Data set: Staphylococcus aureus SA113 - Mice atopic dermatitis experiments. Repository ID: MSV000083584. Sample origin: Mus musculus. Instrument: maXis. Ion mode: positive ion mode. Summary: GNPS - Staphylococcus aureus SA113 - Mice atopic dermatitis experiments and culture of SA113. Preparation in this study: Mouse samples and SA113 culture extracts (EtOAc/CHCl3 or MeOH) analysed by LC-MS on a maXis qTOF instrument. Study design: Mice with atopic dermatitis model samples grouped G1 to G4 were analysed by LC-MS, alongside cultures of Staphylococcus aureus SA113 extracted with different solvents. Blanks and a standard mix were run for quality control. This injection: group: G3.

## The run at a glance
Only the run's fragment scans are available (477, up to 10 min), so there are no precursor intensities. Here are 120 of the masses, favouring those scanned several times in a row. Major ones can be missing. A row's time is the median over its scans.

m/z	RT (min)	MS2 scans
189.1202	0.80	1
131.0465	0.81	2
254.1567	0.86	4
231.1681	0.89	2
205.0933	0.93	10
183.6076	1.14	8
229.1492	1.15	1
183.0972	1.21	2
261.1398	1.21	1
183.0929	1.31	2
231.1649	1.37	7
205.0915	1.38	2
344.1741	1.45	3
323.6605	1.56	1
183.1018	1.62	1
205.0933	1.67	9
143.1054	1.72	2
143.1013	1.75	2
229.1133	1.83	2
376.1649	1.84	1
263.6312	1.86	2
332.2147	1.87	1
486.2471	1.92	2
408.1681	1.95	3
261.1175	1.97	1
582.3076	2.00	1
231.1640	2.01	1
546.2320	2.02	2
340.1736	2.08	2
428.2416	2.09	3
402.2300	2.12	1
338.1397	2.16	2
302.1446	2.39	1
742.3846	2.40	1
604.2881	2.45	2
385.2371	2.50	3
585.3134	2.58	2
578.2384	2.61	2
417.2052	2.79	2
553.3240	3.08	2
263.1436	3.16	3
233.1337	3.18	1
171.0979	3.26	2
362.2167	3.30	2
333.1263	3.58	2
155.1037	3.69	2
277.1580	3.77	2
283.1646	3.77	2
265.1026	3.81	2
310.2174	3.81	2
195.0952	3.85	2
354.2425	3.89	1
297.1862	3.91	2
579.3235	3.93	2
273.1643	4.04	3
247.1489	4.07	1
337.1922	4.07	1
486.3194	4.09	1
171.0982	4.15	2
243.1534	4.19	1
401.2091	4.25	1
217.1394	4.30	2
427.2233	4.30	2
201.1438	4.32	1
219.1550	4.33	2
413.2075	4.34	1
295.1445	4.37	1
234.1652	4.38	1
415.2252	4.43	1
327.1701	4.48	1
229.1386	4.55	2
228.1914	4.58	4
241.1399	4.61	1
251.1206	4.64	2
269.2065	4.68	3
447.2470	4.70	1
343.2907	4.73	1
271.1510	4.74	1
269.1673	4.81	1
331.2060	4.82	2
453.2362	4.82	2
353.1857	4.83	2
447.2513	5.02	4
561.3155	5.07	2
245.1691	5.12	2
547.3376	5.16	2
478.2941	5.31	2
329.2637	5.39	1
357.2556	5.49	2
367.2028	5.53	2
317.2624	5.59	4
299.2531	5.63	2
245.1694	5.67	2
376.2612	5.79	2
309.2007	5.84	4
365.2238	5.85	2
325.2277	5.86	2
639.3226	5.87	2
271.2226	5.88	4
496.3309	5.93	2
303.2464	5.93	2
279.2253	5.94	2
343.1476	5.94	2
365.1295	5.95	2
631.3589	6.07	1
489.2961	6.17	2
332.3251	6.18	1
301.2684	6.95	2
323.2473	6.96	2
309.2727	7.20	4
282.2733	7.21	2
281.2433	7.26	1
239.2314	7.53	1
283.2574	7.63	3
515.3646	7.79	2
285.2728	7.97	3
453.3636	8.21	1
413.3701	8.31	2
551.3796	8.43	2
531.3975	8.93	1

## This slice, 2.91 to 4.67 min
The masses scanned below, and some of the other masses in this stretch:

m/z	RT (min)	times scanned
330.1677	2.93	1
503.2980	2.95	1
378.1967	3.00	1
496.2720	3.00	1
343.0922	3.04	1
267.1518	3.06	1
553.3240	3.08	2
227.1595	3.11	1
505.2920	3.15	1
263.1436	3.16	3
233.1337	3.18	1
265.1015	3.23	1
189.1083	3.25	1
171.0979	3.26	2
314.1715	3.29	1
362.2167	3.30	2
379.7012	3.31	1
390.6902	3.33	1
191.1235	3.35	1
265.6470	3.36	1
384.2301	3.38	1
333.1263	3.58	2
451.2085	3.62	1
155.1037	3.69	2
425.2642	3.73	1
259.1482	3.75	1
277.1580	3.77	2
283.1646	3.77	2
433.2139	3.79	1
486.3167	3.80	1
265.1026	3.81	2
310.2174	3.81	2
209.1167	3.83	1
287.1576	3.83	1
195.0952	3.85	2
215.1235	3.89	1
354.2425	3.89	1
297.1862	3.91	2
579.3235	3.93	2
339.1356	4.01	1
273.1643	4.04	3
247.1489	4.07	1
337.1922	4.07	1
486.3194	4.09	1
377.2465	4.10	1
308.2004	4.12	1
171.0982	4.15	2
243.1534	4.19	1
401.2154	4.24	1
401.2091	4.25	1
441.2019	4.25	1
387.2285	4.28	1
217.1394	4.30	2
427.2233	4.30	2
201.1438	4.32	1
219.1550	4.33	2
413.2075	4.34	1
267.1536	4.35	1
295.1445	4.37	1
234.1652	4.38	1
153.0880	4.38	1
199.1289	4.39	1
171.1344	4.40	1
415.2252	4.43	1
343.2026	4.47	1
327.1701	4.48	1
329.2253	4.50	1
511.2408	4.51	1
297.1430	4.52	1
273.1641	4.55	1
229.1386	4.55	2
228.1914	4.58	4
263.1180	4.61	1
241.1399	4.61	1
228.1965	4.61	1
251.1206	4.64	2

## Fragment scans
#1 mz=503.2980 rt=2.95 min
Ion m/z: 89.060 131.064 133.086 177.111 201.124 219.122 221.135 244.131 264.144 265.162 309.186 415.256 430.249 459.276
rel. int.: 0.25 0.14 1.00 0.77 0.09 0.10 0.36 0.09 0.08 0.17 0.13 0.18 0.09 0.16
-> [M+H]+ of C22H46O12, probably undecaethylene glycol, OCCOCCOCCOCCOCCOCCOCCOCCOCCOCCOCCO.
Chance of each structure for C22H46O12 [M+H]+:
undecaethylene glycol, OCCOCCOCCOCCOCCOCCOCCOCCOCCOCCOCCO (0.82)
not listed (0.18)
Peak formulas, by exact mass:
415.256 C18H39O10+ (*OCCOCCOCCOCCOCCOCCOCCOCCOCCO)
219.122 C10H19O5+
177.111 C8H17O4+ (*CCOCCOCCOCCO)
133.086 C6H13O3+ (*CCOCCOCCO)
89.060 C4H9O2+ (*CCOCCO)

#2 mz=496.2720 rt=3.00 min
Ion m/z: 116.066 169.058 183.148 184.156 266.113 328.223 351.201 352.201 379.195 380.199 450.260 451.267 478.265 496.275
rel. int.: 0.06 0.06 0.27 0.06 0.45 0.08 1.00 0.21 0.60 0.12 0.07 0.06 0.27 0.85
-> C23H38N5O7+; most likely C23H37N5O7 as [M+H]+. No structure assigned. Likely class: Polypeptides.
Chance of each structure for C23H37N5O7 [M+H]+:
CCC(C)C(NC(=O)C1CCCN1C(=O)CNC(=O)C1CCC(=O)N1)C(=O)NC(C(=O)O)C(C)C (in silico) (0.15)
CC(C)CC(NC(=O)C1CCCN1C(=O)CNC(=O)C1CCC(=O)N1)C(=O)NC(C(=O)O)C(C)C (in silico) (0.04)
not listed (0.81)
Peak formulas, by exact mass:
496.275 C23H38N5O7+ precursor
478.265 C23H36N5O6+
379.195 C18H27N4O5+
266.113 C12H16N3O4+
184.156 C8H18N5+

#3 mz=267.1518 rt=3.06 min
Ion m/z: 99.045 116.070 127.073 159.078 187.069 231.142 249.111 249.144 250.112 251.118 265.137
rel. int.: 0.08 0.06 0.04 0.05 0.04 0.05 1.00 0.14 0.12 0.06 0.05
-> Tentative composition C13H24NaO4+. This scan alone may not settle the call.

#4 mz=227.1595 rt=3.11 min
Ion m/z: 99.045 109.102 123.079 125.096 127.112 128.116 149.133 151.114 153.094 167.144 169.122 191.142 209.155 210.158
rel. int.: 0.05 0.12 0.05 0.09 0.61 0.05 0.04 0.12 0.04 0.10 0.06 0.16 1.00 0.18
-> C13H23O3+; most likely C13H22O3 as [M+H]+. No structure assigned.
Peak formulas, by exact mass:
209.155 C13H21O2+
191.142 C13H19O+
169.122 C10H17O2+
167.144 C11H19O+
149.133 C11H17+
127.112 C8H15O+
125.096 C8H13O+
109.102 C8H13+
99.045 C5H7O2+

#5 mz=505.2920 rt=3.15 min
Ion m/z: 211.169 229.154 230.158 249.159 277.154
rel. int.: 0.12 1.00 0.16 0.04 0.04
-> Tentatively CCC(C)C(NC(=O)C1CCCN1C(=O)C(NC(=O)C(N)Cc1ccc(O)cc1)C(C)CC)C(=O)O or a related isomer (C26H40N4O6, [M+H]+).
Chance of each structure for C26H40N4O6 [M+H]+:
CCC(C)C(NC(=O)C1CCCN1C(=O)C(NC(=O)C(N)Cc1ccc(O)cc1)C(C)CC)C(=O)O (0.38)
CCC(C)C(NC(=O)C1CCCN1C(=O)C(CC(C)C)NC(=O)C(N)Cc1ccc(O)cc1)C(=O)O (in silico) (0.03)
CCC(C)C(NC(=O)C(N)Cc1ccc(O)cc1)C(=O)N1CCCC1C(=O)NC(CC(C)C)C(=O)O (in silico) (0.03)
not listed (0.56)
Peak formulas, by exact mass:
229.154 C11H21N2O3+
211.169 C13H23O2+

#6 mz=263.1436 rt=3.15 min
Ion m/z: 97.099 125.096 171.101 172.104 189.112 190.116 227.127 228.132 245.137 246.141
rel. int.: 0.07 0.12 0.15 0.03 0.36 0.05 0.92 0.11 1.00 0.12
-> C12H23O6+; most likely C12H22O6 as [M+H]+. No structure assigned.
Peak formulas, by exact mass:
245.137 C12H21O5+
227.127 C12H19O4+
189.112 C9H17O4+
171.101 C9H15O3+
125.096 C8H13O+

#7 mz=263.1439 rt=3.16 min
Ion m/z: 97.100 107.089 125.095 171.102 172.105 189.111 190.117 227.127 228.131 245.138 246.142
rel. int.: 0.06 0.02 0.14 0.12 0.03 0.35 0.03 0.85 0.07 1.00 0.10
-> C12H23O6+; most likely C12H22O6 as [M+H]+. No structure assigned.
Peak formulas, by exact mass:
245.138 C12H21O5+
227.127 C12H19O4+
189.111 C9H17O4+
171.102 C9H15O3+
125.095 C8H13O+
97.100 C7H13+

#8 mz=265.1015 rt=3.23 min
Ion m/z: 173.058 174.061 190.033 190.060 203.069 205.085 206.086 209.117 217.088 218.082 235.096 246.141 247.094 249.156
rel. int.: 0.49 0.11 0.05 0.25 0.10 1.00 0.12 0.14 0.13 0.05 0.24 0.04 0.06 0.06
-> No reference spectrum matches. No formula scored well.

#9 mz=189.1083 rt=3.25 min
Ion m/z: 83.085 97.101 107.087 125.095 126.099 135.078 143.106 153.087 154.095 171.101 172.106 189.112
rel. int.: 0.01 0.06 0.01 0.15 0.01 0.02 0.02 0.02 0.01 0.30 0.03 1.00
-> [M+H]+ of C9H16O4; best candidate, uncertain: Azelaic acid, O=C(O)CCCCCCCC(=O)O.
Chance of each structure for C9H16O4 [M+H]+:
Azelaic acid, O=C(O)CCCCCCCC(=O)O (0.69)
not listed (0.31)
Peak formulas, by exact mass:
189.112 C9H17O4+ precursor
171.101 C9H15O3+
143.106 C8H15O2+
125.095 C8H13O+
107.087 C8H11+
97.101 C7H13+
83.085 C6H11+

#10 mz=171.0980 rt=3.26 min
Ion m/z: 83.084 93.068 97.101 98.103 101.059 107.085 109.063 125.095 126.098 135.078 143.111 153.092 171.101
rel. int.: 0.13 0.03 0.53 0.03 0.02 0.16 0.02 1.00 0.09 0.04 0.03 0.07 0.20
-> Elutes with scan 9, and together they fit one molecule, C9H16O4, as [M+H]+ there and [M+H-H2O]+ here. Going by this scan only: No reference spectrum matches. Formula candidates: C7H16NaO3+ 0.08.

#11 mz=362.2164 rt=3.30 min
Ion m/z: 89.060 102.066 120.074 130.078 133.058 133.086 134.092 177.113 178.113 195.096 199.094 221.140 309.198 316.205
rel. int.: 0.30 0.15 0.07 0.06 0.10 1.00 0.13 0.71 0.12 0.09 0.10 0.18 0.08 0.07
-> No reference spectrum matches. No formula scored well. Small ions: 89.060 C4H9O2+. Often a marker: 89.060 (polyethylene glycol unit); isomers are possible.

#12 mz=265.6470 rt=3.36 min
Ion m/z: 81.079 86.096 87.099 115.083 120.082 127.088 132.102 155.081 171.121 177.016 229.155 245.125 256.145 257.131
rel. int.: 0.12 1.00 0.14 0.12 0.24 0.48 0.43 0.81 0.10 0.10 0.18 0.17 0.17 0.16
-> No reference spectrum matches. No formula scored well.

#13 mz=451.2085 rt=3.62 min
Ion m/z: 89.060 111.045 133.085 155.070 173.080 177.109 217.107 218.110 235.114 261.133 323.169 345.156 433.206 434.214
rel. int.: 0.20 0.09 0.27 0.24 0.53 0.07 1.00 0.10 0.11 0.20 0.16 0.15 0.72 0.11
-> C20H35O11+; most likely C20H34O11 as [M+H]+. No structure assigned.
Chance of each structure for C20H34O11 [M+H]+:
O=C(O)CCCCC(=O)OCCOCCOC(=O)CCCCC(=O)OCCOCCO (in silico) (0.08)
O=C(CCCCC(=O)OCCOCCOC(=O)CCCCC(=O)OCCO)OCCO (in silico) (0.06)
not listed (0.86)
Peak formulas, by exact mass:
433.206 C20H33O10+
345.156 C16H25O8+
323.169 C14H27O8+
261.133 C12H21O6+
235.114 C17H15O+
217.107 C10H17O5+
173.080 C8H13O4+
155.070 C8H11O3+
133.085 C6H13O3+
111.045 C6H7O2+
89.060 C4H9O2+

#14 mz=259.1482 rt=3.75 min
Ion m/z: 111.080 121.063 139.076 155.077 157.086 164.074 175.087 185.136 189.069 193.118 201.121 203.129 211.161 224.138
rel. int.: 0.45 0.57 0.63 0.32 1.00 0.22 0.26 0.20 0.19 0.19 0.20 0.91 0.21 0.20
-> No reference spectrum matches. No formula scored well.

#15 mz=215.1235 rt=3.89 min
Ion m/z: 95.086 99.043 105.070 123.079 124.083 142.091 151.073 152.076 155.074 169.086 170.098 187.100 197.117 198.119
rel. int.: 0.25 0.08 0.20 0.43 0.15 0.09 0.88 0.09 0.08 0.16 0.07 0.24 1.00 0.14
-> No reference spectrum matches. No formula scored well.

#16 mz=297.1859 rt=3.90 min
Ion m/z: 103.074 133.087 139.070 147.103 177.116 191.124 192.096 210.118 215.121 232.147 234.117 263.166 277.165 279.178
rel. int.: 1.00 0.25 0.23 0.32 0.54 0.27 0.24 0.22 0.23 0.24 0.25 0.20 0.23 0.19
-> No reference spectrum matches. No formula scored well. Losses from the precursor: H2O to 279.178.

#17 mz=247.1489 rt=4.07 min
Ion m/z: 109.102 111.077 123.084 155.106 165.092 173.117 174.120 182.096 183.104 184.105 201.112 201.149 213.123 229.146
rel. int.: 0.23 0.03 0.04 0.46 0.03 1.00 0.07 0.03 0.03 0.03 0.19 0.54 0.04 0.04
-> C12H23O5+; most likely C12H22O5 as [M+H]+. No structure assigned.
Peak formulas, by exact mass:
201.149 C11H21O3+
201.112 C10H17O4+
173.117 C9H17O3+
155.106 C9H15O2+
109.102 C8H13+

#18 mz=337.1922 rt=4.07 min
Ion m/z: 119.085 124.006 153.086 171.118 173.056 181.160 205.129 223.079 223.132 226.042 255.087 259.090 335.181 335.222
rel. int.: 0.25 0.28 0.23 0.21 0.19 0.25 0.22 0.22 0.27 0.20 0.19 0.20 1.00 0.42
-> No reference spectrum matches. No formula scored well.

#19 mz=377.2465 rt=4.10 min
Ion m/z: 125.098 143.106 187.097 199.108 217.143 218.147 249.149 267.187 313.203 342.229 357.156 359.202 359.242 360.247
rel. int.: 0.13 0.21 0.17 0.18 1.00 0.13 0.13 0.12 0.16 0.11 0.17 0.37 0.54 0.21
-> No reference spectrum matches. No formula scored well. Losses from the precursor: H2O to 359.242. Small ions: 125.098 C8H13O+.

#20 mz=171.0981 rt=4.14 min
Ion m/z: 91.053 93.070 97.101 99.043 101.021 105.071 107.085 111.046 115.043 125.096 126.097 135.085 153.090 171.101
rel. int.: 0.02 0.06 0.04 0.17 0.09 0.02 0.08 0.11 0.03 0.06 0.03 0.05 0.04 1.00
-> C9H15O3+; most likely C9H14O3 as [M+H]+. No structure assigned.
Peak formulas, by exact mass:
171.101 C9H15O3+ precursor
125.096 C8H13O+
111.046 C6H7O2+
107.085 C8H11+
105.071 C8H9+
99.043 C5H7O2+
97.101 C7H13+
93.070 C7H9+

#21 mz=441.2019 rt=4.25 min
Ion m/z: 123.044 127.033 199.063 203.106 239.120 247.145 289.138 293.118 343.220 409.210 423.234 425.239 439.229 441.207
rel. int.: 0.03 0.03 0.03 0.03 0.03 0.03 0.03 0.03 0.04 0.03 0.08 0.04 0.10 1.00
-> Tentative composition C20H34NaO9+. This ion alone may not settle the call.

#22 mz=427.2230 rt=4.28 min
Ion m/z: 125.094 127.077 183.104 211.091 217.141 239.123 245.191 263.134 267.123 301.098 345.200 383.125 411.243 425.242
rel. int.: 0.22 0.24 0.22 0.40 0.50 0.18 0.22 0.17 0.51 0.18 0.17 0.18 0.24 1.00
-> Tentative composition C20H36NaO8+. This ion alone may not settle the call.

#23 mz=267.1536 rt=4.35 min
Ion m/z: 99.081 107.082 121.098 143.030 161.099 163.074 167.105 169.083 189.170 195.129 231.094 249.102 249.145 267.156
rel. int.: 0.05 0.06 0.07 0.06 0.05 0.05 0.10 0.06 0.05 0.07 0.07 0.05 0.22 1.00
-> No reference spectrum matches. No formula scored well. Losses from the precursor: H2O to 249.145, C6H10O4 to 121.098.

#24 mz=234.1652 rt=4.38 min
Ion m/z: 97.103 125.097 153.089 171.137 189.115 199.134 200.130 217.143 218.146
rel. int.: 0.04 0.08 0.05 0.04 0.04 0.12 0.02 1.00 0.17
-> [M+NH4]+ of C11H20O4; best candidate, uncertain: azelaic acid monoethyl ester, CCOC(=O)CCCCCCCC(=O)O.
Chance of each structure for C11H20O4 [M+NH4]+:
azelaic acid monoethyl ester, CCOC(=O)CCCCCCCC(=O)O (0.63)
not listed (0.37)
Peak formulas, by exact mass:
217.143 C11H21O4+
199.134 C11H19O3+
171.137 C10H19O2+
125.097 C8H13O+
97.103 C7H13+

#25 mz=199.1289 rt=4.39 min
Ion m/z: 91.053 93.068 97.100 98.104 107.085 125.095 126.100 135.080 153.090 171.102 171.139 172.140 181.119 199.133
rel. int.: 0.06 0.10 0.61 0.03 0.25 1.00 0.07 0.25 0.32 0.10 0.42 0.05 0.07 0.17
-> Comes out with scan 24, and the two masses fit one molecule, C11H20O4, as [M+NH4]+ there and [M+H-H2O]+ here. The ion is then C11H19O3+.
Peak formulas, by exact mass:
199.133 C11H19O3+ precursor
171.139 C10H19O2+
171.102 C9H15O3+
153.090 C9H13O2+
135.080 C9H11O+
125.095 C8H13O+
107.085 C8H11+
97.100 C7H13+
91.053 C7H7+

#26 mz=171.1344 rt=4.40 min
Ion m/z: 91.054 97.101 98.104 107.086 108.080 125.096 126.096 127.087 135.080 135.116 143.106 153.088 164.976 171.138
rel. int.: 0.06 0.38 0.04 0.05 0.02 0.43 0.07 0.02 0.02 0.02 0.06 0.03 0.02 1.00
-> Tentative composition C10H19O2+.
Peak formulas, by exact mass:
171.138 C10H19O2+ precursor
143.106 C8H15O2+
125.096 C8H13O+
107.086 C8H11+
97.101 C7H13+
91.054 C7H7+

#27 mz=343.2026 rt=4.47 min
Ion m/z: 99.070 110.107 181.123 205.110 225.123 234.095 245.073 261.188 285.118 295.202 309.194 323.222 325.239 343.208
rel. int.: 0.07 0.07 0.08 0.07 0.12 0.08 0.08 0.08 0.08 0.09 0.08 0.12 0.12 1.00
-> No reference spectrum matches. No formula scored well. Losses from the precursor: CH4S to 295.202.

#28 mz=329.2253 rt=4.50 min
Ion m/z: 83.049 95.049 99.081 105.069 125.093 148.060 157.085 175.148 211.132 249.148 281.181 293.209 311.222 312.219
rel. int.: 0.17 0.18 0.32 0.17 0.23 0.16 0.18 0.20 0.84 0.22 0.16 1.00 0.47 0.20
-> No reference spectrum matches. No formula scored well. Losses from the precursor: 2 H2O to 293.209.

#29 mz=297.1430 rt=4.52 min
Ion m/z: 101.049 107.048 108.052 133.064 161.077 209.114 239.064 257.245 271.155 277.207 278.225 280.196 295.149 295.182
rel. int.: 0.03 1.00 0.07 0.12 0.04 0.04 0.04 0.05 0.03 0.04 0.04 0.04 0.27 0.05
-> Tentative composition C19H21O3+. This scan alone may not settle the call.
Chance of each structure for C19H20O3 [M+H]+:
Platyphyllenone, O=C(C=CCCc1ccc(O)cc1)CCc1ccc(O)cc1 (0.34)
not listed (0.66)
Peak formulas, by exact mass:
133.064 C9H9O+
107.048 C7H7O+

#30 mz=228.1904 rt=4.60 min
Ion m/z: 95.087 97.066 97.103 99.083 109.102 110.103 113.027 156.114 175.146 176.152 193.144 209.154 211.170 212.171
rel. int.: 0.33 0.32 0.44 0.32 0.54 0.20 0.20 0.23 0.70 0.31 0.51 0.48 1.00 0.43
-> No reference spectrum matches. No formula scored well.

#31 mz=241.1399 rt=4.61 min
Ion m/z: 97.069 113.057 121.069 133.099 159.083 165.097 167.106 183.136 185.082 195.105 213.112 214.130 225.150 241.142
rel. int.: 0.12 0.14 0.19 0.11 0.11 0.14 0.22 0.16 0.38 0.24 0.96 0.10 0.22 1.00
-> [M+H]+ of C13H20O4; best candidate, uncertain: diethyldiallylmalonate, C=CCC(CC=C)(C(=O)OCC)C(=O)OCC.
Chance of each structure for C13H20O4 [M+H]+:
diethyldiallylmalonate, C=CCC(CC=C)(C(=O)OCC)C(=O)OCC (0.67)
not listed (0.33)
Peak formulas, by exact mass:
241.142 C13H21O4+ precursor
213.112 C11H17O4+
185.082 C9H13O4+
167.106 C10H15O2+

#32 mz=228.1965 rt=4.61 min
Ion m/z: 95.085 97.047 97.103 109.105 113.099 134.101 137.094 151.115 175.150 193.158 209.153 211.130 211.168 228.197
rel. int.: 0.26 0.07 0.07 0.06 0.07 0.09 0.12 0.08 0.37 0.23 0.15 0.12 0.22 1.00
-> Composition C13H26NO2+; not identified further. This scan alone may not settle the call.
Peak formulas, by exact mass:
228.197 C13H26NO2+ precursor
211.168 C13H23O2+
193.158 C13H21O+
175.150 C13H19+
97.103 C7H13+
95.085 C7H11+

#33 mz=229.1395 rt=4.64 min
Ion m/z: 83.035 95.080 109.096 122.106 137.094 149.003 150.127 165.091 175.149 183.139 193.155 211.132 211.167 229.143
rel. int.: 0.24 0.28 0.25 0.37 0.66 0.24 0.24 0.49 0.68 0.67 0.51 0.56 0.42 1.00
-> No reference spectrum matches. No formula scored well. Losses from the precursor: H2O to 211.132.

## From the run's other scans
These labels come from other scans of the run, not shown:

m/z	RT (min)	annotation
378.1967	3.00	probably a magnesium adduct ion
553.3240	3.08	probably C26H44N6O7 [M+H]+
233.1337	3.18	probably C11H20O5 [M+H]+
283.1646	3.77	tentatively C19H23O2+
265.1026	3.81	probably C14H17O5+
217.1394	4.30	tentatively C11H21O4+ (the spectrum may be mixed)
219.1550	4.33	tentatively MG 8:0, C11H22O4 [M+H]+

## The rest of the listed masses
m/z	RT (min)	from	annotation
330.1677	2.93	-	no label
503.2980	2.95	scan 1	likely undecaethylene glycol, C22H46O12 [M+H]+, usually a lab contaminant
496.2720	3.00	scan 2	probably C23H37N5O7 [M+H]+
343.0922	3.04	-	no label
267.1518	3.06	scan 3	tentatively C13H24NaO4+
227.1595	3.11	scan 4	probably C13H22O3 [M+H]+
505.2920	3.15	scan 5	tentatively CCC(C)C(NC(=O)C1CCCN1C(=O)C(NC(=O)C(N)Cc1ccc(O)cc1)C(C)CC)C(=O)O or an isomer, C26H40N4O6 [M+H]+
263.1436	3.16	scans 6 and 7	probably C12H22O6 [M+H]+
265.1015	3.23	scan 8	no label
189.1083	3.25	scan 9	tentatively Azelaic acid, C9H16O4 [M+H]+
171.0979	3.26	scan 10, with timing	probably [M+H-H2O]+ of the molecule that gives 189.1083 (tentatively Azelaic acid)
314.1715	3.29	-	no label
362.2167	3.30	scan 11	no label
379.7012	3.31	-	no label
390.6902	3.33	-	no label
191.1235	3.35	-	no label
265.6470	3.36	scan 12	no label
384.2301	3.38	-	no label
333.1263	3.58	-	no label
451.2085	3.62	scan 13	probably C20H34O11 [M+H]+
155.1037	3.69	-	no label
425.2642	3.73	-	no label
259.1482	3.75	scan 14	no label
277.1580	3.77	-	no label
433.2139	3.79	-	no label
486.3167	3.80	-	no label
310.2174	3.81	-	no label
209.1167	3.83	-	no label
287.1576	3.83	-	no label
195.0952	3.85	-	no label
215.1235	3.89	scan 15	no label
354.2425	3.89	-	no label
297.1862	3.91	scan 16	no label
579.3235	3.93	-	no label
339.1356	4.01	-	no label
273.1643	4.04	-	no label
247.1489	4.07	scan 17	probably C12H22O5 [M+H]+
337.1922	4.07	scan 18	no label
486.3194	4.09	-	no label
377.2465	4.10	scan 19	no label
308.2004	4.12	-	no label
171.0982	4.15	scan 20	probably C9H14O3 [M+H]+
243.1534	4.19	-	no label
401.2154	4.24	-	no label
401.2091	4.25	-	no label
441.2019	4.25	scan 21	tentatively C20H34NaO9+
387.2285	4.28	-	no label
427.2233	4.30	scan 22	tentatively C20H36NaO8+
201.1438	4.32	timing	probably [M+H-H2O]+ of the molecule that gives 219.1550 (tentatively MG 8:0)
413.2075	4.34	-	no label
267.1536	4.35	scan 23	no label
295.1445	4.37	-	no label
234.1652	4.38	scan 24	tentatively azelaic acid monoethyl ester, C11H20O4 [M+NH4]+
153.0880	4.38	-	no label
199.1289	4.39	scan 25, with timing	probably [M+H-H2O]+ of the molecule that gives 234.1652 (tentatively azelaic acid monoethyl ester)
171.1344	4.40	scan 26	tentatively C10H19O2+
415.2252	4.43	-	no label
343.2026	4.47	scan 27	no label
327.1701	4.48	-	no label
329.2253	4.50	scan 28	no label
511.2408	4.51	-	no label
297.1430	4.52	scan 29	tentatively C19H21O3+
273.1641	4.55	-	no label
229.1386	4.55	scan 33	no label
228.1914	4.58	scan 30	no label
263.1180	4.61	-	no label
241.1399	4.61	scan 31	tentatively diethyldiallylmalonate, C13H20O4 [M+H]+
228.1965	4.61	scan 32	probably C13H26NO2+
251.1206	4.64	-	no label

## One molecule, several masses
- At 3.25 min, 2 masses probably come from one molecule, tentatively Azelaic acid (C9H16O4): 189.1083 [M+H]+ and 171.0979 [M+H-H2O]+.
- At 4.33 min, 2 masses probably come from one molecule, tentatively MG 8:0 (C11H22O4): 219.1550 [M+H]+ and 201.1438 [M+H-H2O]+.
- At 4.38 min, 2 masses probably come from one molecule, tentatively azelaic acid monoethyl ester (C11H20O4): 234.1652 [M+NH4]+ and 199.1289 [M+H-H2O]+.